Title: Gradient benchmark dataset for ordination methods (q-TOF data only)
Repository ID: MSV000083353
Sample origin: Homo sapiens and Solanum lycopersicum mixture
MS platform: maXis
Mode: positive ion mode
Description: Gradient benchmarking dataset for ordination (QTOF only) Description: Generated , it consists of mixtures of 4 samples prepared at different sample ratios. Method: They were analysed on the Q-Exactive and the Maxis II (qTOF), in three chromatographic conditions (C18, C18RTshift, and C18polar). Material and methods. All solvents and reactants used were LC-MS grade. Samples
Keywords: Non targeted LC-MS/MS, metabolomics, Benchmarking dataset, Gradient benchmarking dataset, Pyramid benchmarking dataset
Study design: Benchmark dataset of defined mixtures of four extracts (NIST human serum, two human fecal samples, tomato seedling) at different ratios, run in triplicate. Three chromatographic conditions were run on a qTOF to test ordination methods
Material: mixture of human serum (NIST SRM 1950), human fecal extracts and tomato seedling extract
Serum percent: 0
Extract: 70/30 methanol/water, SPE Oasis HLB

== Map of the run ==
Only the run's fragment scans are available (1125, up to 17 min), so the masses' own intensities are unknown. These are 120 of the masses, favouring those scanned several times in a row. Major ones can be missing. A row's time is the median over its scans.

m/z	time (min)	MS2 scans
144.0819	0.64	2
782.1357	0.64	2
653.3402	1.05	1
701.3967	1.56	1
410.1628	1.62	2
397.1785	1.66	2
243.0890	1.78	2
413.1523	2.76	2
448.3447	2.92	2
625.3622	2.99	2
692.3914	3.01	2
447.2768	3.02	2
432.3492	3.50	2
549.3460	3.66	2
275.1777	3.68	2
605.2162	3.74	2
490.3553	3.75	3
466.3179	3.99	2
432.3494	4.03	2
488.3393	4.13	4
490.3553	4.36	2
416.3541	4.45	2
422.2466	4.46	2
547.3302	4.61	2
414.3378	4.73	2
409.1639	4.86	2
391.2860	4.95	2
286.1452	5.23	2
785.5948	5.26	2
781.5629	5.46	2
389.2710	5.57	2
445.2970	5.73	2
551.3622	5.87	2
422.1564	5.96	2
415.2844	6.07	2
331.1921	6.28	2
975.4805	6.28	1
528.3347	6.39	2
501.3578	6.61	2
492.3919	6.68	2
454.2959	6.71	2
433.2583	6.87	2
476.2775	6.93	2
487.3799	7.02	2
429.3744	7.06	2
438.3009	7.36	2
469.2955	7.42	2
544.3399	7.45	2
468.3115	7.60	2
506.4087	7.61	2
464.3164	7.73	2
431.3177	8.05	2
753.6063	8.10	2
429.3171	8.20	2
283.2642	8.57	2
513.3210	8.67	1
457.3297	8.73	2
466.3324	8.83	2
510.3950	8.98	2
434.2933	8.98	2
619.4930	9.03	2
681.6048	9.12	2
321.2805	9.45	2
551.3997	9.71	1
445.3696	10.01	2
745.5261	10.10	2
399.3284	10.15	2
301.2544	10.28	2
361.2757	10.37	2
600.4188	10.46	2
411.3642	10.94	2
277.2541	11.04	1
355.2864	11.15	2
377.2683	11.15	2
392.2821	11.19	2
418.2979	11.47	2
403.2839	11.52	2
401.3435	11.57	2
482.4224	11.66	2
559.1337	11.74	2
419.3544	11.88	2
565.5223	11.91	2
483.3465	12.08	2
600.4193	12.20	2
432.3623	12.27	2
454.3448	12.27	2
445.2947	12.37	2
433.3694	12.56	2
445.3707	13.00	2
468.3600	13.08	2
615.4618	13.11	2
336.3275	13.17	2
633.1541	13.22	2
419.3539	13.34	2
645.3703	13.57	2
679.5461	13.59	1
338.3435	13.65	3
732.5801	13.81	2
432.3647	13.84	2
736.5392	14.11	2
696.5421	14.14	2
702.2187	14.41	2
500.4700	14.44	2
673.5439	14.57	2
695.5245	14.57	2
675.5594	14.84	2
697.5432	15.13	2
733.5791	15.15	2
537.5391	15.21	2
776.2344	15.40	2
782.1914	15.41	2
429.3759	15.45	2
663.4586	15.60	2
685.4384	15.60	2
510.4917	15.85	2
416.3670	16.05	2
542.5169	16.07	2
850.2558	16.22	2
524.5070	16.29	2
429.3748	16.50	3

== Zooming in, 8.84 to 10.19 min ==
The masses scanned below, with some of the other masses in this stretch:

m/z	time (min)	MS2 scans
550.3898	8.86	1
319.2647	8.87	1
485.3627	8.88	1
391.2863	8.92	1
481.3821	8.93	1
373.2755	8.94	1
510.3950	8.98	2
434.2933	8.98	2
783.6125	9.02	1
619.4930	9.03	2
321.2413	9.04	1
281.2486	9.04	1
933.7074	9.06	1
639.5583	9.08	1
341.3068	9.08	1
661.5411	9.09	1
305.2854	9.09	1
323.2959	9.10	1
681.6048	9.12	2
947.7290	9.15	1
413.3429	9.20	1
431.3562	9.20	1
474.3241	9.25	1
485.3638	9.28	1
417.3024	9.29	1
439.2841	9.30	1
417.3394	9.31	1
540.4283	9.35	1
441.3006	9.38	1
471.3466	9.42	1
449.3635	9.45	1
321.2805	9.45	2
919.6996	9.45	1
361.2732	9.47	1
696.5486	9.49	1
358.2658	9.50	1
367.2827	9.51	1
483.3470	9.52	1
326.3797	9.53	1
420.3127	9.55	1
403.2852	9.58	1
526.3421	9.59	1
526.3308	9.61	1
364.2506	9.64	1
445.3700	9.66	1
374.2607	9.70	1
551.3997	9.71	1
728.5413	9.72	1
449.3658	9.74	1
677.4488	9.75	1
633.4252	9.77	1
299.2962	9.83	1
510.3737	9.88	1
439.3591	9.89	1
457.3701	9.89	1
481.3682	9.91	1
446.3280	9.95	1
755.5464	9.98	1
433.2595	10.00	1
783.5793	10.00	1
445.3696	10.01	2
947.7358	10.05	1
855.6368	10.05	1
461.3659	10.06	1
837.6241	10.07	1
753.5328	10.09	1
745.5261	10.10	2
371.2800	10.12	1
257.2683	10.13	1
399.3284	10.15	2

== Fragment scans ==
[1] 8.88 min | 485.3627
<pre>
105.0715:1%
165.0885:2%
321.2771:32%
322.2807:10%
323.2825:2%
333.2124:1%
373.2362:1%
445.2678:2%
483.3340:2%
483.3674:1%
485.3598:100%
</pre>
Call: Ion C29H50NaO4+, likely [M+Na]+ of C29H50O4; structure open. (p = 0.87). Likely class: Prenol lipids. Another ion of the same compound would help confirm this.
Annotated peaks:
- 165.0885 C8H14NaO2+
- 485.3598 C29H50NaO4+ (precursor)

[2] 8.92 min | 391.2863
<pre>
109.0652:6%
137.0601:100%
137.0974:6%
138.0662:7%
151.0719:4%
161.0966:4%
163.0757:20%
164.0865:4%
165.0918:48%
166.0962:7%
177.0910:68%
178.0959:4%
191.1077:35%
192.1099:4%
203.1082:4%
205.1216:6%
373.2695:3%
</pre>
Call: Ion C24H39O4+, likely [M+H]+ of C24H38O4; structure open. (p = 0.81).
Annotated peaks:
- 109.0652 C7H9O+
- 137.0601 C8H9O2+
- 161.0966 C11H13O+
- 163.0757 C10H11O2+
- 165.0918 C10H13O2+
- 177.0910 C11H13O2+
- 191.1077 C12H15O2+
- 205.1216 C13H17O2+

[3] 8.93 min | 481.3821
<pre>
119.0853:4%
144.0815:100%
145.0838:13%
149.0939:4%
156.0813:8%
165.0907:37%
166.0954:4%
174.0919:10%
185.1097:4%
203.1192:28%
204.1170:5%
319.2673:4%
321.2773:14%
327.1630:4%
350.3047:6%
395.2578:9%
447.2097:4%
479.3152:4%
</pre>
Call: Ion C31H49N2O2+, likely [M+H]+ of C31H48N2O2; structure open. (p = 0.83).
Annotated peaks:
- 119.0853 C9H11+
- 144.0815 C10H10N+
- 156.0813 C11H10N+
- 165.0907 C10H13O2+
- 174.0919 C11H12NO+
- 203.1192 C12H15N2O+
- 321.2773 C21H37O2+
- 350.3047 C22H40NO2+

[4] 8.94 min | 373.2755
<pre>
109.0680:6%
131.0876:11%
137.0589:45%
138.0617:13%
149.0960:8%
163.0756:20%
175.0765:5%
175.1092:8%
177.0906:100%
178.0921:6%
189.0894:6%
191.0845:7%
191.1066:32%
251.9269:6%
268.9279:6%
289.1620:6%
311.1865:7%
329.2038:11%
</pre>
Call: Comes out with scan 2, and the two masses fit one molecule, C24H38O4, as [M+H]+ there and [M+H-H2O]+ here. So this ion is probably C24H37O3+.
Annotated peaks:
- 137.0589 C8H9O2+
- 149.0960 C10H13O+
- 163.0756 C10H11O2+
- 175.0765 C11H11O2+
- 177.0906 C11H13O2+
- 191.0845 C15H11+
- 191.1066 C12H15O2+

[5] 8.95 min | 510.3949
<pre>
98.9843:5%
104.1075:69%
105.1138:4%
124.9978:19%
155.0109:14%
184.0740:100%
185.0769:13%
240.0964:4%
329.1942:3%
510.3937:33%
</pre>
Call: Tentatively the lipid LPC O-18:0 (C26H56NO6P, [M+H]+). This scan alone may not settle the call. (p = 0.54).
Annotated peaks:
- 98.9843 H4O4P+
- 104.1075 C5H14NO+
- 155.0109 C3H8O5P+
- 184.0740 C5H15NO4P+
- 510.3937 C26H57NO6P+ (precursor)

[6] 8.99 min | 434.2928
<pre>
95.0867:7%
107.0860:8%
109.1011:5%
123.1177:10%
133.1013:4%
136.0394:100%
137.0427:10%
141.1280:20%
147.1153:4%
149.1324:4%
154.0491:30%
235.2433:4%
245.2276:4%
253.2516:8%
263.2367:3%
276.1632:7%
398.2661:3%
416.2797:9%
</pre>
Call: The ion is C25H40NO5+. (p = 1.00). Likely class: Benzene and substituted derivatives.
Annotated peaks:
- 107.0860 C8H11+
- 109.1011 C8H13+
- 123.1177 C9H15+
- 136.0394 C7H6NO2+
- 141.1280 C9H17O+
- 154.0491 C7H8NO3+
- 235.2433 C17H31+
- 245.2276 C18H29+
- 253.2516 C17H33O+
- 416.2797 C25H38NO4+

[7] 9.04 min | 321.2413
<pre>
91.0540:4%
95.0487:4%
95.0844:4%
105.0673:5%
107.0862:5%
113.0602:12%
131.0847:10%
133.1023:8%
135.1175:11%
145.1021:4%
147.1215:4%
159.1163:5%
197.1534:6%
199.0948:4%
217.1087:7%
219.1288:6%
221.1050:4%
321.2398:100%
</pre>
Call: Tentative composition C18H34NaO3+. This scan alone may not settle the call.

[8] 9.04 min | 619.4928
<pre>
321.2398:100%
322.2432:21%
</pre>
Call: Tentative composition C36H68NaO6+. (p = 0.82).
Annotated peaks:
- 321.2398 C18H34NaO3+

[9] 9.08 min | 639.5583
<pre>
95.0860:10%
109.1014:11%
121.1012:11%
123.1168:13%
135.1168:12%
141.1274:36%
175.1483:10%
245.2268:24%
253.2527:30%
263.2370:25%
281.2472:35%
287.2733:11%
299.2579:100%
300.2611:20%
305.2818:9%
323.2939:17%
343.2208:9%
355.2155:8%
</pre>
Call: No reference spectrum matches. Tentative formulas, best first: C39H75O6+, score 0.62. Top candidate: [M+H]+ of C39H74O6. If C39H75O6+: assigned ions: 323.2939 C21H39O2+, 299.2579 C18H35O3+, 287.2733 C21H35+, 281.2472 C18H33O2+, 263.2370 C18H31O+, 253.2527 C17H33O+, 245.2268 C18H29+, 175.1483 C13H19+, 141.1274 C9H17O+, 135.1168 C10H15+, 123.1168 C9H15+, 121.1012 C9H13+, 109.1014 C8H13+, 95.0860 C7H11+.

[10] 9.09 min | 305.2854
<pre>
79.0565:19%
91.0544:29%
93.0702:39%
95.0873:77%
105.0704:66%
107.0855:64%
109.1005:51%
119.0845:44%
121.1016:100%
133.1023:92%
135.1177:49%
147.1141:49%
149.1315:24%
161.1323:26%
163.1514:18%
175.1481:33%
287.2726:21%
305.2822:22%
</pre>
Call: Tentatively the lipid FA 21:2 (C21H38O2, [M+H-H2O]+). (p = 0.57).
Annotated peaks:
- 91.0544 C7H7+
- 93.0702 C7H9+
- 105.0704 C8H9+
- 107.0855 C8H11+
- 109.1005 C8H13+
- 121.1016 C9H13+
- 133.1023 C10H13+
- 135.1177 C10H15+
- 161.1323 C12H17+
- 175.1481 C13H19+
- 287.2726 C21H35+
- 305.2822 C21H37O+ (precursor)

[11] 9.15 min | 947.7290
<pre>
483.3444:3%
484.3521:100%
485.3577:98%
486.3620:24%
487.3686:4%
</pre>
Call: Tentative composition C58H100NaO8+. Another ion of the same compound would help confirm this. (p = 0.59).
Annotated peaks:
- 485.3577 C29H50NaO4+

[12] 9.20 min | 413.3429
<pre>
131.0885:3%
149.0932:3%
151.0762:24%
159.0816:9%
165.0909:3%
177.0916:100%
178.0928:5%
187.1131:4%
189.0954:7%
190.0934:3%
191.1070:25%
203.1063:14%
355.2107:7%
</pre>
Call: Tentative composition C28H45O2+. Another ion of the same compound would help confirm this. (p = 0.68).
Annotated peaks:
- 151.0762 C9H11O2+
- 177.0916 C11H13O2+
- 191.1070 C12H15O2+
- 203.1063 C13H15O2+

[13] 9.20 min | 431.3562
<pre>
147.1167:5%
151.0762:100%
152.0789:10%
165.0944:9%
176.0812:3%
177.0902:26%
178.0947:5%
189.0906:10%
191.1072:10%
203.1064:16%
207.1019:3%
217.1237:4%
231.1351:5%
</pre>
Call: Tentative composition C28H47O3+. (p = 0.79).
Annotated peaks:
- 147.1167 C11H15+
- 151.0762 C9H11O2+
- 177.0902 C11H13O2+
- 189.0906 C12H13O2+
- 191.1072 C12H15O2+
- 203.1064 C13H15O2+
Candidates for C28H46O3 [M+H]+, with the chance of each:
- Cc1c(O)cc2c(c1C)OC(C)(C(=O)CCC(C)CCCC(C)CCCC(C)C)CC2 (in silico) 0.08
- Cc1c(O)cc2c(c1C)OC(C)(CCCC(C)CCCC(C)CCCC(C)C)CC2=O 0.05
- Cc1cc(O)c(C=O)c2c1OC(C)(CCCC(C)CCCC(C)CCCC(C)C)CC2 0.04
- Cc1c(O)cc2c(c1C)OC(C)(CCCC(C)CCCC(C)CCCC(C)C=O)CC2 (in silico) 0.03
- none of these 0.80

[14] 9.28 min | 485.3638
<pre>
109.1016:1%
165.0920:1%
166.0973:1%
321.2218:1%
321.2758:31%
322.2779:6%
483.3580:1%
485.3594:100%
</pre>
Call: Tentative composition C29H50NaO4+. Another ion of the same compound would help confirm this. (p = 0.54).
Annotated peaks:
- 321.2758 C19H38NaO2+
- 485.3594 C29H50NaO4+ (precursor)

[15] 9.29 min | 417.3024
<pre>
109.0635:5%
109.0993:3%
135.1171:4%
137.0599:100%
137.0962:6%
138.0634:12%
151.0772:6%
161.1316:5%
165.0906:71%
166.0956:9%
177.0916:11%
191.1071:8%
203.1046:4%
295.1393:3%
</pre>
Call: Tentative composition C26H41O4+. (p = 0.62).
Annotated peaks:
- 137.0599 C8H9O2+
- 137.0962 C9H13O+
- 161.1316 C12H17+
- 165.0906 C10H13O2+
- 177.0916 C11H13O2+
- 191.1071 C12H15O2+

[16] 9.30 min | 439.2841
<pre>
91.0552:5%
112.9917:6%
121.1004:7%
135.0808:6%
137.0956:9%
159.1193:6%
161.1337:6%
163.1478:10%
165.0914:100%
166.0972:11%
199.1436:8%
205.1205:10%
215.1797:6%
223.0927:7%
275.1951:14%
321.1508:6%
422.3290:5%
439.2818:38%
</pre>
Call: [M+H]+ of C21H43O7P; a weak lead is CCCCCCCCCCCCCCCC(=O)OCC(O)COP(=O)(O)OCC or something close to it. This scan alone may not settle the call. (p = 0.56).
Annotated peaks:
- 91.0552 C7H7+
- 121.1004 C9H13+
- 135.0808 C9H11O+
- 137.0956 C9H13O+
- 163.1478 C12H19+
- 165.0914 C10H13O2+
- 215.1797 C16H23+
- 439.2818 C21H44O7P+ (precursor)

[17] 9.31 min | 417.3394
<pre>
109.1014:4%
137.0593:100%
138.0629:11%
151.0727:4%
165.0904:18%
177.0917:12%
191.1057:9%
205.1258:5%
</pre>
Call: The ion is C27H45O3+. (p = 0.90).
Annotated peaks:
- 109.1014 C8H13+
- 137.0593 C8H9O2+
- 165.0904 C10H13O2+
- 177.0917 C11H13O2+
- 191.1057 C12H15O2+

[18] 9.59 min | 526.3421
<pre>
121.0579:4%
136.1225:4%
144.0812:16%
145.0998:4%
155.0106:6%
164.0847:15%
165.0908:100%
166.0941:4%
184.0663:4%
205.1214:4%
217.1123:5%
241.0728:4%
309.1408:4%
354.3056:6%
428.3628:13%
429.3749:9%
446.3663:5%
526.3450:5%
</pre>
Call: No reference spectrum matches. No formula scored well. Neutral losses: H3PO4 to 428.3628. Small ions: 144.0812 C10H10N+.

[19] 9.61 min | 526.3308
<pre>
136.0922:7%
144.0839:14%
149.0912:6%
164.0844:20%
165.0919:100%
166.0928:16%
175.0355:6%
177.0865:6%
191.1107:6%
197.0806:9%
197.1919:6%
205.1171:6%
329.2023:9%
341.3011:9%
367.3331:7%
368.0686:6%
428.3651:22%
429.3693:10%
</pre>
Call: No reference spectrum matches. No formula scored well. Small ions: 165.0919 C10H13O2+, 149.0912 C5H13N2O3+.

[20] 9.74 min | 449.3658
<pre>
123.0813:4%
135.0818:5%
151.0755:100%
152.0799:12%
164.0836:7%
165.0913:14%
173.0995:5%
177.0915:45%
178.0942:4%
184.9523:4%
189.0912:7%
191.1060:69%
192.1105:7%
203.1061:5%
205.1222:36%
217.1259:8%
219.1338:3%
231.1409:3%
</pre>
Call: Ion C28H49O4+, likely [M+H]+ of C28H48O4; structure open. (p = 0.96). Likely class: Prenol lipids.
Annotated peaks:
- 151.0755 C9H11O2+
- 165.0913 C10H13O2+
- 177.0915 C11H13O2+
- 189.0912 C12H13O2+
- 191.1060 C12H15O2+
- 203.1061 C13H15O2+
- 205.1222 C13H17O2+

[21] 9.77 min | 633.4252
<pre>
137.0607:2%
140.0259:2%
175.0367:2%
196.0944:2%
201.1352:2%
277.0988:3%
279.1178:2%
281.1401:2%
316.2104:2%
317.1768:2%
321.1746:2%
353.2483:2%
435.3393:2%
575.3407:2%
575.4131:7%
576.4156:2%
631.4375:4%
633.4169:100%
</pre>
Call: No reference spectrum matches. No formula scored well. Small ions: 137.0607 C8H9O2+.

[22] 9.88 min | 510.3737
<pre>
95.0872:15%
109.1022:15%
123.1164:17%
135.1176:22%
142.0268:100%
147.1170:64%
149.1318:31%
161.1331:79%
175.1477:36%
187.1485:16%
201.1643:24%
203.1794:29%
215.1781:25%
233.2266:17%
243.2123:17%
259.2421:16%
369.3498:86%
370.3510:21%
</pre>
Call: C29H52NO4P, [M+H]+: CC(C)CCCC(C)C1CCC2C3CC=C4CC(OP(=O)(O)OCCN)CCC4(C)C3CCC12C or an isomer (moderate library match).
Annotated peaks:
- 109.1022 C8H13+
- 123.1164 C9H15+
- 135.1176 C10H15+
- 142.0268 C2H9NO4P+
- 147.1170 C11H15+
- 149.1318 C11H17+
- 161.1331 C12H17+
- 175.1477 C13H19+
- 187.1485 C14H19+
- 201.1643 C15H21+
- 203.1794 C15H23+
- 233.2266 C17H29+
- 243.2123 C18H27+
- 259.2421 C19H31+
- 369.3498 C27H45+

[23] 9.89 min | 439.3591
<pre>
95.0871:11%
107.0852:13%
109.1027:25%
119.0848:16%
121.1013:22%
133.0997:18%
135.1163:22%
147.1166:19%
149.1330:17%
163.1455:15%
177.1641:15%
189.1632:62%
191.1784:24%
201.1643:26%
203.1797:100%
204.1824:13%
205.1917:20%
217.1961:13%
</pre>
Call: The ion is C30H47O2+. (p = 1.00).
Annotated peaks:
- 107.0852 C8H11+
- 119.0848 C9H11+
- 121.1013 C9H13+
- 135.1163 C10H15+
- 147.1166 C11H15+
- 149.1330 C11H17+
- 177.1641 C13H21+
- 189.1632 C14H21+
- 191.1784 C14H23+
- 201.1643 C15H21+
- 203.1797 C15H23+
- 217.1961 C16H25+

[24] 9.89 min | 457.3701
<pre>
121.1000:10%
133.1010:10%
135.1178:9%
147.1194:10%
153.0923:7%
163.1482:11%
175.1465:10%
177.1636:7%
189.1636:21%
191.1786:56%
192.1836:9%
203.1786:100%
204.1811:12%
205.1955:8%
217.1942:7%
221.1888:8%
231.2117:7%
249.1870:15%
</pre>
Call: [M+H]+ of C30H48O3; a weak lead is Oleanolic acid, CC1(C)CCC2(C(=O)O)CCC3(C)C(=CCC4C5(C)CCC(O)C(C)(C)C5CCC43C)C2C1 or something close to it. (p = 0.69). Likely class: Prenol lipids.
Annotated peaks:
- 133.1010 C10H13+
- 135.1178 C10H15+
- 163.1482 C12H19+
- 177.1636 C13H21+
- 189.1636 C14H21+
- 191.1786 C14H23+
- 203.1786 C15H23+
- 205.1955 C15H25+
- 217.1942 C16H25+
- 221.1888 C15H25O+
- 231.2117 C17H27+
Candidates for C30H48O3 [M+H]+, with the chance of each:
- Oleanolic acid, CC1(C)CCC2(C(=O)O)CCC3(C)C(=CCC4C5(C)CCC(O)C(C)(C)C5CCC43C)C2C1 0.11
- Ursolic acid, CC1CCC2(C(=O)O)CCC3(C)C(=CCC4C5(C)CCC(O)C(C)(C)C5CCC43C)C2C1C 0.11
- Katonic acid, CC1(C(=O)O)CCC2(C)CCC3(C)C(=CCC4C5(C)CCC(O)C(C)(C)C5CCC43C)C2C1 0.07
- Ursolic acid (Malol), CC1CC(C(=O)O)C2CCC3(C)C(=CCC4C5(C)CCC(O)C(C)(C)C5CCC43C)C2C1C 0.05
- Oleanolic Acid (Caryophyllin), CC1(C)CC(C(=O)O)C2CCC3(C)C(=CCC4C5(C)CCC(O)C(C)(C)C5CCC43C)C2C1 0.05
- none of these 0.61

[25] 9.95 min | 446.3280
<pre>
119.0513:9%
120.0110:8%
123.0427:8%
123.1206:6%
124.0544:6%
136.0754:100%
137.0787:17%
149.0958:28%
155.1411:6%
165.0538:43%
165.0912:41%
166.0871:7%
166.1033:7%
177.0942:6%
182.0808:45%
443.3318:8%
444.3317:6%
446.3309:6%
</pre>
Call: The ion is C27H44NO4+. (p = 1.00). Likely class: Carboxylic acids and derivatives.
Annotated peaks:
- 136.0754 C8H10NO+
- 149.0958 C10H13O+
- 165.0538 C9H9O3+
- 165.0912 C10H13O2+
- 166.0871 C9H12NO2+
- 182.0808 C9H12NO3+
- 446.3309 C27H44NO4+ (precursor)

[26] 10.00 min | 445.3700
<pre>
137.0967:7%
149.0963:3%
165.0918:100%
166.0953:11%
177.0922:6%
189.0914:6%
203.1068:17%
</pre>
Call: The ion is C29H49O3+. (p = 1.00). Likely class: Prenol lipids.
Annotated peaks:
- 137.0967 C9H13O+
- 165.0918 C10H13O2+
- 177.0922 C11H13O2+
- 189.0914 C12H13O2+
- 203.1068 C13H15O2+

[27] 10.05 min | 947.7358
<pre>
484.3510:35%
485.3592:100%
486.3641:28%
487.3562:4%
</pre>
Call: Tentative composition C58H100NaO8+. Another ion of the same compound would help confirm this. (p = 0.78).
Annotated peaks:
- 484.3510 C29H49NaO4+•
- 485.3592 C29H50NaO4+

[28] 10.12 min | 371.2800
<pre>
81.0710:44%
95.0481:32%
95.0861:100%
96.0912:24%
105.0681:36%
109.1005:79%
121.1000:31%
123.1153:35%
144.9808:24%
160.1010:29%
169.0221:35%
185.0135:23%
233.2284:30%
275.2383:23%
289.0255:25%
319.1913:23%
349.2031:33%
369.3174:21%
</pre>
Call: Tentative composition C21H39O5+. This scan alone may not settle the call.

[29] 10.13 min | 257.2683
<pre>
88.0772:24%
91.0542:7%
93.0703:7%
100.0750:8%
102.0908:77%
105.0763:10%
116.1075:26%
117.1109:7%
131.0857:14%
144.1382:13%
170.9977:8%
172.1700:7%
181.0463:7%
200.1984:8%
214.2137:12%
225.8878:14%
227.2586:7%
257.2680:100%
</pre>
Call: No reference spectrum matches. No formula scored well.

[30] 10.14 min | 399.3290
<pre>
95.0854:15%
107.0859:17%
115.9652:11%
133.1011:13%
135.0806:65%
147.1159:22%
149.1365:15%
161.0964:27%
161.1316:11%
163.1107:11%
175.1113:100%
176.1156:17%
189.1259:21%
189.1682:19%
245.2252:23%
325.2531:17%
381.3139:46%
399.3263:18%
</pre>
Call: The ion is C27H43O2+. (p = 0.93).
Annotated peaks:
- 95.0854 C7H11+
- 107.0859 C8H11+
- 133.1011 C10H13+
- 135.0806 C9H11O+
- 161.0964 C11H13O+
- 161.1316 C12H17+
- 175.1113 C12H15O+
- 245.2252 C18H29+
- 325.2531 C23H33O+
- 381.3139 C27H41O+
- 399.3263 C27H43O2+ (precursor)
Candidates, with the chance of each:
- 1alpha,25-Dihydroxy-previtamin D3, CC1=C(C=CC2=CCCC3(C)C2CCC3C(C)CCCC(C)(C)O)CC(O)CC1O as [M+H-H2O]+ 0.08
- CC(CO)CCCC(C)C1CCC2C3=CCC4=CC(=O)CCC4(C)C3CCC21C as [M+H]+ 0.04
- 7alpha,26-dihydroxycholest-4-en-3-one, CC(CO)CCCC(C)C1CCC2C3C(O)CC4=CC(=O)CCC4(C)C3CCC12C as [M+H-H2O]+ 0.04
- 3beta,26-dihydroxycholest-5-en-7-one, CC(CO)CCCC(C)C1CCC2C3C(=O)C=C4CC(O)CCC4(C)C3CCC12C as [M+H-H2O]+ 0.04
- none of these 0.80

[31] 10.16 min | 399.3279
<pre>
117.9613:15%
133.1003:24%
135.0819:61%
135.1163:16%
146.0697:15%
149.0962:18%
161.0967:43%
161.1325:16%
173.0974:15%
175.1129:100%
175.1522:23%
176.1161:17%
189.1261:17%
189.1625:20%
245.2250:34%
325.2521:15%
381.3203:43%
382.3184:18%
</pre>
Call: Tentative composition C27H43O2+.

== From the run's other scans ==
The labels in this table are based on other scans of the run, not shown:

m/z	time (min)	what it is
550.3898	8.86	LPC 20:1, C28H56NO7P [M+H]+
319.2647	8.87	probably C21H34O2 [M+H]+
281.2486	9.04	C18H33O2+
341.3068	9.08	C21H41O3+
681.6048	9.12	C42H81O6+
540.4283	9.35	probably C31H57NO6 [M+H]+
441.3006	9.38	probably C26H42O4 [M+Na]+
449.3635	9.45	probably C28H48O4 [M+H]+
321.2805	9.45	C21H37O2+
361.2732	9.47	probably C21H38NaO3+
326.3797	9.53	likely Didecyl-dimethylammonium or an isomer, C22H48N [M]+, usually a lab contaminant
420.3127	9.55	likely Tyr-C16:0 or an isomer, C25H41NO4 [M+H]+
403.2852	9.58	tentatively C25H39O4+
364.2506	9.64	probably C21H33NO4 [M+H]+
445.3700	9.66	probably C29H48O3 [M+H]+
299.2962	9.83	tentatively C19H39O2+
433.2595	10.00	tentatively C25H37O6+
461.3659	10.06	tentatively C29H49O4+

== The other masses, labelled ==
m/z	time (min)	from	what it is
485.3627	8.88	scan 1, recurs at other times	probably C29H50O4 [M+Na]+ (perhaps background, or a peak's tail)
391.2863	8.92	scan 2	probably C24H38O4 [M+H]+
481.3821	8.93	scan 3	probably C31H48N2O2 [M+H]+
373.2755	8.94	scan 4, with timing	probably [M+H-H2O]+ of the molecule that gives 391.2863 (C24H38O4)
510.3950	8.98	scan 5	tentatively LPC O-18:0, C26H56NO6P [M+H]+
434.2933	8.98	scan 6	C25H40NO5+
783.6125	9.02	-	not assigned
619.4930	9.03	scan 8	tentatively C36H68NaO6+
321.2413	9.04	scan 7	tentatively C18H34NaO3+
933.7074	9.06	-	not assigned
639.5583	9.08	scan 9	not assigned
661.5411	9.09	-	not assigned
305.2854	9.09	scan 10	tentatively FA 21:2, C21H38O2 [M+H-H2O]+
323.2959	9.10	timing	probably [M+H]+ of the molecule that gives 305.2854 (tentatively FA 21:2)
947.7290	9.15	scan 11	tentatively C58H100NaO8+
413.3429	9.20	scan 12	tentatively C28H45O2+
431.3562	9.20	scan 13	tentatively C28H47O3+
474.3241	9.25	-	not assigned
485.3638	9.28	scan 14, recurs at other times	tentatively C29H50NaO4+ (perhaps background, or a peak's tail)
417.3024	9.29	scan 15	tentatively C26H41O4+
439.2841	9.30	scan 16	tentatively CCCCCCCCCCCCCCCC(=O)OCC(O)COP(=O)(O)OCC or an isomer, C21H43O7P [M+H]+
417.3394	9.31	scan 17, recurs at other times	C27H45O3+ (perhaps background, or a peak's tail)
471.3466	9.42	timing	probably [M+Na]+ of the molecule that gives 449.3635 (C28H48O4)
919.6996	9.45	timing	probably [2M+Na]+ of the molecule that gives 449.3635 (C28H48O4)
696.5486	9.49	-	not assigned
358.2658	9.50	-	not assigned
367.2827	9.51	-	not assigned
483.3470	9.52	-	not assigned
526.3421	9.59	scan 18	not assigned
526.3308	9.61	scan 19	not assigned
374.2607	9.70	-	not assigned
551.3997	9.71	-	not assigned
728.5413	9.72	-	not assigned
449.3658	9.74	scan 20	probably C28H48O4 [M+H]+
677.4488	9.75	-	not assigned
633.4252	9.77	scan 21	not assigned
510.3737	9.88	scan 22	tentatively CC(C)CCCC(C)C1CCC2C3CC=C4CC(OP(=O)(O)OCCN)CCC4(C)C3CCC12C or an isomer, C29H52NO4P [M+H]+
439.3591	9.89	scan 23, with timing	probably [M+H-H2O]+ of the molecule that gives 457.3701 (tentatively Oleanolic acid or an isomer)
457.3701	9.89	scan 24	tentatively Oleanolic acid or an isomer, C30H48O3 [M+H]+
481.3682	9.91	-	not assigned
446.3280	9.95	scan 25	C27H44NO4+
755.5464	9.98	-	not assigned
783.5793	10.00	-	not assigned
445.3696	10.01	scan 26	C29H49O3+
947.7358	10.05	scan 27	tentatively C58H100NaO8+
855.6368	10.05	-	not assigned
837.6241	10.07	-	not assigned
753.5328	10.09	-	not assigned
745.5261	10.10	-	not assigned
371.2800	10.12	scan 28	tentatively C21H39O5+
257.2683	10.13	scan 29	not assigned
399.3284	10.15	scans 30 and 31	C27H43O2+

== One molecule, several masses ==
- At 8.92 min, 2 masses probably come from one molecule, C24H38O4: 391.2863 [M+H]+ and 373.2755 [M+H-H2O]+.
- At 9.09 min, 2 masses probably come from one molecule, tentatively FA 21:2 (C21H38O2): 305.2854 [M+H-H2O]+ and 323.2959 [M+H]+.
- At 9.45 min, 3 masses probably come from one molecule, C28H48O4: 449.3635 [M+H]+, 471.3466 [M+Na]+ and 919.6996 [2M+Na]+.
- At 9.89 min, 2 masses probably come from one molecule, tentatively Oleanolic acid or an isomer (C30H48O3): 457.3701 [M+H]+ and 439.3591 [M+H-H2O]+.